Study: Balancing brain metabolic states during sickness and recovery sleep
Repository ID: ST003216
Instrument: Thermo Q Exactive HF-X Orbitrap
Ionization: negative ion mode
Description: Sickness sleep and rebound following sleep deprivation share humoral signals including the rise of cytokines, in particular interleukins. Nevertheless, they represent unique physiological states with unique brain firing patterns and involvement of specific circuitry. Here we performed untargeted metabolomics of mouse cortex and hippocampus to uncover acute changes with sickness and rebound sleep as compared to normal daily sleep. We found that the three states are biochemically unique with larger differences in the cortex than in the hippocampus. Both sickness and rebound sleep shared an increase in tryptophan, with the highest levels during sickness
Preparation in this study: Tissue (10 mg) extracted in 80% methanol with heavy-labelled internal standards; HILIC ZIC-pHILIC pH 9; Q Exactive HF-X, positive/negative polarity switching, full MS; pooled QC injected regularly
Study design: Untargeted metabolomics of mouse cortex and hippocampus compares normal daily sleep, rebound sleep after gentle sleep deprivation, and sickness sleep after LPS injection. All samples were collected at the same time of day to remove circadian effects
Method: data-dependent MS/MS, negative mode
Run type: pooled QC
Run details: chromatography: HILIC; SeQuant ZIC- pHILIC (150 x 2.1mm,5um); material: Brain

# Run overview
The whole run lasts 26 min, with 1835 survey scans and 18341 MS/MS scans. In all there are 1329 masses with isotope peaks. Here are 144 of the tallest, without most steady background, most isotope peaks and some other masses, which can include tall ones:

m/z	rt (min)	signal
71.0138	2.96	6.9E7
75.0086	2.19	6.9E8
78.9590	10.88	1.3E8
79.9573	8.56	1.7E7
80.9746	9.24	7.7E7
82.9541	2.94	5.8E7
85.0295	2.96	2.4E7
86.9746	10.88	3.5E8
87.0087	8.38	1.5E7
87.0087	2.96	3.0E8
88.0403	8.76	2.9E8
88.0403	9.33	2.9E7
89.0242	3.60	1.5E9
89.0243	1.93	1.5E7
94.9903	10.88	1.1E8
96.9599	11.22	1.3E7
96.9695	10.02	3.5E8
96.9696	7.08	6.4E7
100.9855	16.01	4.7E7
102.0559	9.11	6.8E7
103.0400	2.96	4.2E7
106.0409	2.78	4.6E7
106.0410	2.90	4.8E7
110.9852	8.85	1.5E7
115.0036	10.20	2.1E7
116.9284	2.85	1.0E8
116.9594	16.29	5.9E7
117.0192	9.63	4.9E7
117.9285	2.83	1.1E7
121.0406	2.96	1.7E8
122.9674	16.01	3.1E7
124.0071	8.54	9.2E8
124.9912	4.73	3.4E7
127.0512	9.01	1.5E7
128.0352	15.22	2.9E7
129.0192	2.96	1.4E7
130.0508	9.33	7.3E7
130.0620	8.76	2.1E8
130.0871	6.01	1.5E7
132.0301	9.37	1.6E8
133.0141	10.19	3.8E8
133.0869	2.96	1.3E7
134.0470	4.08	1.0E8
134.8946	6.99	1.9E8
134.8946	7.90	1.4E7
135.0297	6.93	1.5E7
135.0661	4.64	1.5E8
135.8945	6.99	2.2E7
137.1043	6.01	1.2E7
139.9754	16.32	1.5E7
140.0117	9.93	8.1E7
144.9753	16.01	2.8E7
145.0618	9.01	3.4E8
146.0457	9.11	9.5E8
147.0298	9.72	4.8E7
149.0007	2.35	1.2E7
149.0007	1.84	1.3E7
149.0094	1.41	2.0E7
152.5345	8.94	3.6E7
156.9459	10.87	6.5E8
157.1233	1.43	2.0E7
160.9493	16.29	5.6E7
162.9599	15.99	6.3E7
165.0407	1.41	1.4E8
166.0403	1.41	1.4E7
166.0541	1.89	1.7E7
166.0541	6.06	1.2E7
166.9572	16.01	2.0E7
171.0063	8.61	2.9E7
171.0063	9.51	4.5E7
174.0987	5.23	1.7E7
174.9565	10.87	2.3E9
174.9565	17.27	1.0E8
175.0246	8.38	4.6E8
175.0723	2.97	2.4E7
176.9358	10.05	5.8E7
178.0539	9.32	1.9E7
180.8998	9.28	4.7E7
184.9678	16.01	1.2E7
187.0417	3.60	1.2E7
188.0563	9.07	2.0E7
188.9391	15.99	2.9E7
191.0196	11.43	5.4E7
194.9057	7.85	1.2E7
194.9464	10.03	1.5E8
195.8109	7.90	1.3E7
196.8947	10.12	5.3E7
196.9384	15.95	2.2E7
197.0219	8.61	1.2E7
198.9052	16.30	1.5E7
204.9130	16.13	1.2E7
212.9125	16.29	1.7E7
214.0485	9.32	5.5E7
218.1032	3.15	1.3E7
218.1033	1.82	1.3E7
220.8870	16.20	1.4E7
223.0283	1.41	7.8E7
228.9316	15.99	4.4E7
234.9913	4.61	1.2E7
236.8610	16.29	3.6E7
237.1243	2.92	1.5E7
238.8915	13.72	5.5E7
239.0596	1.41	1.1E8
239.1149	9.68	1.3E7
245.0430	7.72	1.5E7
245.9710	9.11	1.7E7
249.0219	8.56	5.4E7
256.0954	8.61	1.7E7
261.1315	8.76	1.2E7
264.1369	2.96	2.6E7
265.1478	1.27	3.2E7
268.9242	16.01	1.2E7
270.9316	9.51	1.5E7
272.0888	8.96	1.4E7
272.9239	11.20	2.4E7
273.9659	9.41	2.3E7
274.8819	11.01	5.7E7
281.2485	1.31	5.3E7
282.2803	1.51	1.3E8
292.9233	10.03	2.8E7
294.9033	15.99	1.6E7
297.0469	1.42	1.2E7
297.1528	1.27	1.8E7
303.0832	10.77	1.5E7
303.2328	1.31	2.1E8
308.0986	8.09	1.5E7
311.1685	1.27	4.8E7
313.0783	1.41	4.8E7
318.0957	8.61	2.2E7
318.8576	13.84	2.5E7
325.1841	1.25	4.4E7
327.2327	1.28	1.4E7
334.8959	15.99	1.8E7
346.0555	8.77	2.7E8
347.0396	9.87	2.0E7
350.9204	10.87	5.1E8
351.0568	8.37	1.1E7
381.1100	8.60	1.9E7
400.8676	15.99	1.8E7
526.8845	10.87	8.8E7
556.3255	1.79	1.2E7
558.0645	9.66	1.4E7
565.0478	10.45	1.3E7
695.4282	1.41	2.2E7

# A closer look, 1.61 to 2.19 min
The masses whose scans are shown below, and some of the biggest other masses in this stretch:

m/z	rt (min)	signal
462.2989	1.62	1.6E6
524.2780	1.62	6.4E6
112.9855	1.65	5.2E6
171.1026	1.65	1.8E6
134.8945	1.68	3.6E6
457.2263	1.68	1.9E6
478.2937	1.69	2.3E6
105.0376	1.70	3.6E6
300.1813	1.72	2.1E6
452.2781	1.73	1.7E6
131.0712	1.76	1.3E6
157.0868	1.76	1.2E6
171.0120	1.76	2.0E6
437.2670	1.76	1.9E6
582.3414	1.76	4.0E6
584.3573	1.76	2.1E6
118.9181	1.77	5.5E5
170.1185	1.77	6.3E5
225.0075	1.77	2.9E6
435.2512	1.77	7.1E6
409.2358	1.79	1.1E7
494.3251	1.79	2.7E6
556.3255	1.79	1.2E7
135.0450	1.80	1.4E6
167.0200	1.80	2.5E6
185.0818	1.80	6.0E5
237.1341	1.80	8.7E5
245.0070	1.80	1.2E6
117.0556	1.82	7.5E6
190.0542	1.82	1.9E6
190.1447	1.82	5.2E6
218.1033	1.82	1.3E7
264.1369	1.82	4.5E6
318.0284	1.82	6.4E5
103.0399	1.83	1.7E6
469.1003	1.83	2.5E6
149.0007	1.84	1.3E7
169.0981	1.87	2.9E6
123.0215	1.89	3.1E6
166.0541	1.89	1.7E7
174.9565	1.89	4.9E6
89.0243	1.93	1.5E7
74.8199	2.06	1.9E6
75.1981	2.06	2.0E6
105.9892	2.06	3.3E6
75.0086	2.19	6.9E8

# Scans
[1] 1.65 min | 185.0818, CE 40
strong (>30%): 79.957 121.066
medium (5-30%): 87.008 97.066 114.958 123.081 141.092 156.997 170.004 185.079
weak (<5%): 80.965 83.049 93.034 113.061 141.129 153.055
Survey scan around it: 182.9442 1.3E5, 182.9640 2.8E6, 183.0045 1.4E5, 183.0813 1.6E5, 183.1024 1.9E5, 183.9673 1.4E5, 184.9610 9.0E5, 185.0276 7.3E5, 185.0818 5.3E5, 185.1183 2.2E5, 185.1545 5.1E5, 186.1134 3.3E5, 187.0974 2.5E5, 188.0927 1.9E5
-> Ion formula probably C9H13O4-. The spectrum may be mixed.

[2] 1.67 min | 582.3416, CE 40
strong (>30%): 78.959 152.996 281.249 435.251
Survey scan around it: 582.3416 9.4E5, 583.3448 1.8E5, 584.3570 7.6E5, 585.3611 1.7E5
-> Ion formula probably C27H53NO10P-. This scan alone may not settle the call. (p = 0.79).
Peak assignments:
  78.959: O3P-
  152.996: C3H6O5P-
  281.249: C18H33O2-
  435.251: C21H40O7P-
Structure candidates for C26H52NO8P [M+HCOO]-, most likely first:
  0.08 CCCCCCCCCCCCCCCCCC(=O)NCCOP(=O)(O)OCC(O)COC(=O)CC
  0.03 CCCCCCCCCCCCC(=O)OCC(O)COP(=O)(O)OCCNC(=O)CCCCCCC
  0.03 CCCCCCCCCCCCCCC(=O)OCC(O)COP(=O)(O)OCCNC(=O)CCCCC
  0.86 not listed

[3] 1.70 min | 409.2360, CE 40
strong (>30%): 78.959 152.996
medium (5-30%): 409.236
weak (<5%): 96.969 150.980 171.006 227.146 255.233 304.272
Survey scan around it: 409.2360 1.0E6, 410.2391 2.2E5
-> Composition C19H38O7P-; not identified further. (p = 1.00).
Peak assignments:
  78.959: O3P-
  96.969: H2O4P-
  152.996: C3H6O5P-
  409.236: precursor

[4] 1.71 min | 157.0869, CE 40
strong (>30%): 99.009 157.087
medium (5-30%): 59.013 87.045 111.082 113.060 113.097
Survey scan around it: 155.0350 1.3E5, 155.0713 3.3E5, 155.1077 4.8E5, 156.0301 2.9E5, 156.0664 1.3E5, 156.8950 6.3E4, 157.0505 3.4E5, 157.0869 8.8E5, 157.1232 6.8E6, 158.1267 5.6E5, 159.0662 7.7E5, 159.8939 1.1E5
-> Composition C8H13O3-; not identified further. (p = 0.99).
Peak assignments:
  59.013: C2H3O2-
  87.045: C4H7O2-
  99.009: C4H3O3-
  111.082: C7H11O-
  113.060: C6H9O2-
  113.097: C7H13O-
  157.087: precursor

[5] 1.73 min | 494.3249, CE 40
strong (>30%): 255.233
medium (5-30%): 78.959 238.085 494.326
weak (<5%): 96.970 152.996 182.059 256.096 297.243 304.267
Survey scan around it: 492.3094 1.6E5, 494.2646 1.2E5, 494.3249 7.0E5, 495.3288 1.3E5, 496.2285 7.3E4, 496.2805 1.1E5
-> Composition C24H49NO7P-; not identified further. (p = 0.99).
Peak assignments:
  78.959: O3P-
  152.996: C3H6O5P-
  238.085: C8H17NO5P-
  255.233: C16H31O2-
  494.326: precursor

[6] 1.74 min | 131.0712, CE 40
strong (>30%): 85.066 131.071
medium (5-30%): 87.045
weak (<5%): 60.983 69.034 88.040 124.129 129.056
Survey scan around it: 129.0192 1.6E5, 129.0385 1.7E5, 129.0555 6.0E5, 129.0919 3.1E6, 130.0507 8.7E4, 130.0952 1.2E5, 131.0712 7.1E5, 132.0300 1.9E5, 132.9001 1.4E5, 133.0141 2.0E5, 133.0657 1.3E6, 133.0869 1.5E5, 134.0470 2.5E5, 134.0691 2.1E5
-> Composition C6H11O3-; not identified further. (p = 1.00). Likely class: Fatty Acyls.
Peak assignments:
  85.066: C5H9O-
  87.045: C4H7O2-
  131.071: precursor

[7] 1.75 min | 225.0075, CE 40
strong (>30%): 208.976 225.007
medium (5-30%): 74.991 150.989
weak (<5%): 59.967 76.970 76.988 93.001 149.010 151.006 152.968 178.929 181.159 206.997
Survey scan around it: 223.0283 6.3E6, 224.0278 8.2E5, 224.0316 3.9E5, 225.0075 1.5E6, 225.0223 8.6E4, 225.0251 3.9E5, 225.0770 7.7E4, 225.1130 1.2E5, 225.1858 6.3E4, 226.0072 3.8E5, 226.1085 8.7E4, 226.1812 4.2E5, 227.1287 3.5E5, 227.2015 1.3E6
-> Candidate ion formulas, none certain: C6H9O7S-, score 0.83. Top candidate: [M-H]- of C6H10O7S. Under C6H9O7S-: assigned product ions: 208.976 C5H5O7S-, 93.001 C2H5O2S-, 74.991 C2H3OS-.

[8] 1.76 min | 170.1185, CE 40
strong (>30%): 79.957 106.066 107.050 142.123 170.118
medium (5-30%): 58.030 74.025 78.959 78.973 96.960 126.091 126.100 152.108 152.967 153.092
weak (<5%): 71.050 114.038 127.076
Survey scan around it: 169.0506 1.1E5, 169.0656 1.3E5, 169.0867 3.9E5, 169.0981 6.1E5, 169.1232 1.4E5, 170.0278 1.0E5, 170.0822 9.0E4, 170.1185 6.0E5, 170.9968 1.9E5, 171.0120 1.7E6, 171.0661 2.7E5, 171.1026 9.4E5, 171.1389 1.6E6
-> Ion C9H16NO2-, likely [M-H]- of C9H17NO2; structure open. (p = 0.84).
Peak assignments:
  58.030: C2H4NO-
  71.050: C4H7O-
  74.025: C2H4NO2-
  106.066: C7H8N-
  107.050: C7H7O-
  127.076: C7H11O2-
  142.123: C8H16NO-
  152.108: C9H14NO-
  153.092: C9H13O2-
  170.118: precursor
Structure candidates for C9H17NO2 [M-H]-, most likely first:
  0.15 gabapentin, NCC1(CC(=O)O)CCCCC1
  0.03 N-formyl-4,5-dimethylhexanamide, CC(C)C(C)CCC(=O)NC=O
  0.82 not listed

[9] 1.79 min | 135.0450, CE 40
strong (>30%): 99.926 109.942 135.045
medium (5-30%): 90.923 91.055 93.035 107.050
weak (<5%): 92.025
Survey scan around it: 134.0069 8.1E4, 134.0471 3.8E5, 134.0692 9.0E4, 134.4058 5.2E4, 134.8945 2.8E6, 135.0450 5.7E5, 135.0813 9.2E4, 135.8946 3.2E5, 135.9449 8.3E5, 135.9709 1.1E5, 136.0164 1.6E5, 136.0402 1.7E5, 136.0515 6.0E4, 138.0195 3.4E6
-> Ion C8H7O2-, likely [M-H]- of C8H8O2; structure open. The spectrum may be mixed.

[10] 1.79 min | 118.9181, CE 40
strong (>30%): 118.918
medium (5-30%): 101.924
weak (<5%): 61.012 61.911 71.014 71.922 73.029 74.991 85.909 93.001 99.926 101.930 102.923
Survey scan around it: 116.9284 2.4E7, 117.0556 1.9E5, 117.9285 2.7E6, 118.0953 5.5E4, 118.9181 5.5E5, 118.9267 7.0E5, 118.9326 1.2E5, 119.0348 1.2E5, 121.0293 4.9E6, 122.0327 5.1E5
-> Reads as inorganic or metal-containing ion. (p = 0.80) The spectrum may be mixed.

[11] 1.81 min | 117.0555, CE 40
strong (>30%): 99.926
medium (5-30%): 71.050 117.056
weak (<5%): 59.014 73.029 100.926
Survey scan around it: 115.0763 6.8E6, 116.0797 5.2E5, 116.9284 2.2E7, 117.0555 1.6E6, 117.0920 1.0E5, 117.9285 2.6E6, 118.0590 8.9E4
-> Composition C5H9O3-; not identified further. This scan alone may not settle the call. The spectrum may be mixed.

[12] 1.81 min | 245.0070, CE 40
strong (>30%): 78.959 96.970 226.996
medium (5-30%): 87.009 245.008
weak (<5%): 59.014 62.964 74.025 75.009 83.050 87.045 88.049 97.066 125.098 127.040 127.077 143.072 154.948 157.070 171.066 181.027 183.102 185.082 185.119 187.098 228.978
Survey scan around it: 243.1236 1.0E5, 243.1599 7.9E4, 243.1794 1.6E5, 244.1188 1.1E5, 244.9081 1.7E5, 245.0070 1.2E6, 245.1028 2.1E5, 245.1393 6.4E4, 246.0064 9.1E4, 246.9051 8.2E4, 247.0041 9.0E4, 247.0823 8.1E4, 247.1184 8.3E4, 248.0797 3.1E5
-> Ion C5H10O9P-, likely [M-H]- of C5H11O9P; structure open. (p = 0.85).
Peak assignments:
  78.959: O3P-
  87.009: C3H3O3-
  87.045: C4H7O2-
  96.970: H2O4P-
  226.996: C5H8O8P-
  245.008: precursor

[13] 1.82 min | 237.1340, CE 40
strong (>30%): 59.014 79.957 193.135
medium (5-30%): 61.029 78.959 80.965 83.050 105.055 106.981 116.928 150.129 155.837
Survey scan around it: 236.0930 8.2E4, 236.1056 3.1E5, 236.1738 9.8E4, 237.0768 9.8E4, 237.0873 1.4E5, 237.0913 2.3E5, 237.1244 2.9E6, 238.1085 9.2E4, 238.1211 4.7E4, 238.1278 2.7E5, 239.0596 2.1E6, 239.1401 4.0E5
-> Small ions: 105.055 C4H9O3-, 61.029 C2H5O2-, 59.014 C2H3O2-. The spectrum may be mixed.

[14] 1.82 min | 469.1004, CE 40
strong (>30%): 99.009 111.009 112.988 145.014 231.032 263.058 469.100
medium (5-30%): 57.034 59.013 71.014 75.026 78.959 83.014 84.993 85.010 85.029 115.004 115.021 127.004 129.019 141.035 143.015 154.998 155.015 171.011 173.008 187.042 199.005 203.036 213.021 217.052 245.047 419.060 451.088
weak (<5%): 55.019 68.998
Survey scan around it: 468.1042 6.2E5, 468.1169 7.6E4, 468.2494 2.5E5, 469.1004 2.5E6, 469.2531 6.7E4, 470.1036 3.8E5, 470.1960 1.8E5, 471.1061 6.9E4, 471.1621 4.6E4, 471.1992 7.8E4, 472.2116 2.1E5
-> Small ions: 145.014 C5H5O5-, 129.019 C5H5O4-, 115.004 C4H3O4-, 111.009 C5H3O3-, 99.009 C4H3O3-, 85.029 C4H5O2-, 83.014 C4H3O2-, 71.014 C3H3O2-, 59.013 C2H3O2-, 57.034 C3H5O-.

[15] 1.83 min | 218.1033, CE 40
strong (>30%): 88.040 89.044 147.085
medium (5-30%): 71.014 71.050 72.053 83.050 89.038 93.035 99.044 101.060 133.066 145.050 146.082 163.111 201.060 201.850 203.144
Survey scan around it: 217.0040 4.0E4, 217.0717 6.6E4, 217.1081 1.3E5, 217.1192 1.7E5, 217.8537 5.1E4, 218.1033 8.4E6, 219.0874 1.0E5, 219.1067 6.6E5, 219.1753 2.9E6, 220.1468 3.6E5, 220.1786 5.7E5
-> [M-H]- of C9H17NO5; a weak lead is pantothenic acid, CC(C)(CO)C(O)C(=O)NCCC(=O)O or something close to it. (p = 0.51).
Peak assignments:
  71.014: C3H3O2-
  71.050: C4H7O-
  83.050: C5H7O-
  88.040: C3H6NO2-
  93.035: C6H5O-
  99.044: C5H7O2-
  101.060: C5H9O2-
  145.050: C6H9O4-
  146.082: C6H12NO3-
Structure candidates for C9H17NO5 [M-H]-, most likely first:
  0.21 pantothenic acid, CC(C)(CO)C(O)C(=O)NCCC(=O)O
  0.79 not listed

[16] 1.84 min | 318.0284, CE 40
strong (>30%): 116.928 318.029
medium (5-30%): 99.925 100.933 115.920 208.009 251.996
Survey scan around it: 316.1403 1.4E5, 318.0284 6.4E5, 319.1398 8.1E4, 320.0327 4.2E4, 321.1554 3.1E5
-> Reads as inorganic or metal-containing ion. (p = 0.80)

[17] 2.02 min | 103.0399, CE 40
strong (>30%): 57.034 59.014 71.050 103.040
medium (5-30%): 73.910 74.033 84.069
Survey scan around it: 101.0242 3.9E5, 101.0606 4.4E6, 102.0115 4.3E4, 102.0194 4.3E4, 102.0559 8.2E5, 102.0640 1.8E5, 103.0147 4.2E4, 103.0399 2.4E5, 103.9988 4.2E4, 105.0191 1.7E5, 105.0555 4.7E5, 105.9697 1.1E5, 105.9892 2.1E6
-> Composition C4H7O3-; not identified further. (p = 1.00).
Peak assignments:
  57.034: C3H5O-
  59.014: C2H3O2-
  103.040: precursor

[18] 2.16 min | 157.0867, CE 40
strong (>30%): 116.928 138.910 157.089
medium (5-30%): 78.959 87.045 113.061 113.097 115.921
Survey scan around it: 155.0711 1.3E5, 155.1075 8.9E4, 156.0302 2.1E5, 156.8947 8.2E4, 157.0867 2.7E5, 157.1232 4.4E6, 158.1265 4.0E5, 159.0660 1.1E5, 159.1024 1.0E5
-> Composition C8H13O3-; not identified further. The spectrum may be mixed.

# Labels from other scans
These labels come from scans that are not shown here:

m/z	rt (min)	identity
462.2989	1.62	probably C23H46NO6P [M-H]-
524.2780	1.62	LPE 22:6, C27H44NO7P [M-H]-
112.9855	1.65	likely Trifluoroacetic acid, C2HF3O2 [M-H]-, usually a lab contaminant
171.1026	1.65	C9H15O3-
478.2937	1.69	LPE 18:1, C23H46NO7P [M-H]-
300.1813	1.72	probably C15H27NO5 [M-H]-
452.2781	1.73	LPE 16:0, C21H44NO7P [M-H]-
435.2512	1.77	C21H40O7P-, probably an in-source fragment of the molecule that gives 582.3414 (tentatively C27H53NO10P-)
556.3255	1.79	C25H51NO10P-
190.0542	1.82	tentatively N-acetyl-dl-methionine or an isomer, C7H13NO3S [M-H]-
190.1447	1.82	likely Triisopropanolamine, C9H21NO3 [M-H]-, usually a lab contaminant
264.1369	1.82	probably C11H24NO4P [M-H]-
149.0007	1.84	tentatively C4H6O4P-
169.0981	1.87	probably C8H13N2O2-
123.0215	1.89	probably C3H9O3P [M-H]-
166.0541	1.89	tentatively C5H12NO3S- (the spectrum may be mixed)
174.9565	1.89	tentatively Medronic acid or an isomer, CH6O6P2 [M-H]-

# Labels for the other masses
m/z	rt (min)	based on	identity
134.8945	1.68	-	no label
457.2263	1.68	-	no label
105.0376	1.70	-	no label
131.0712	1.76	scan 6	C6H11O3-
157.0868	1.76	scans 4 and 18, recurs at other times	C8H13O3- (perhaps background, or a peak's tail)
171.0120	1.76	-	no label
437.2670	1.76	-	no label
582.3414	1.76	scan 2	tentatively C27H53NO10P-
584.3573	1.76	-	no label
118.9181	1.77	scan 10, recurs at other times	probably an inorganic or metal-containing ion (perhaps background, or a peak's tail)
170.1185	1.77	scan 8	probably C9H17NO2 [M-H]-
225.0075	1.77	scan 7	no label
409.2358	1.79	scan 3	C19H38O7P-
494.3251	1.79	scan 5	C24H49NO7P-
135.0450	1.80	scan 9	probably C8H8O2 [M-H]- (the spectrum may be mixed)
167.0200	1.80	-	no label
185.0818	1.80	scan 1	tentatively C9H13O4- (the spectrum may be mixed)
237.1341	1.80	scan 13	no label
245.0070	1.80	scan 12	probably C5H11O9P [M-H]-
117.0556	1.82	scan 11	probably C5H9O3- (the spectrum may be mixed)
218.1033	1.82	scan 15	tentatively pantothenic acid or an isomer, C9H17NO5 [M-H]-
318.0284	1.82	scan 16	probably an inorganic or metal-containing ion
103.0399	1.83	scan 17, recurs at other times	C4H7O3- (perhaps background, or a peak's tail)
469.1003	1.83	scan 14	no label
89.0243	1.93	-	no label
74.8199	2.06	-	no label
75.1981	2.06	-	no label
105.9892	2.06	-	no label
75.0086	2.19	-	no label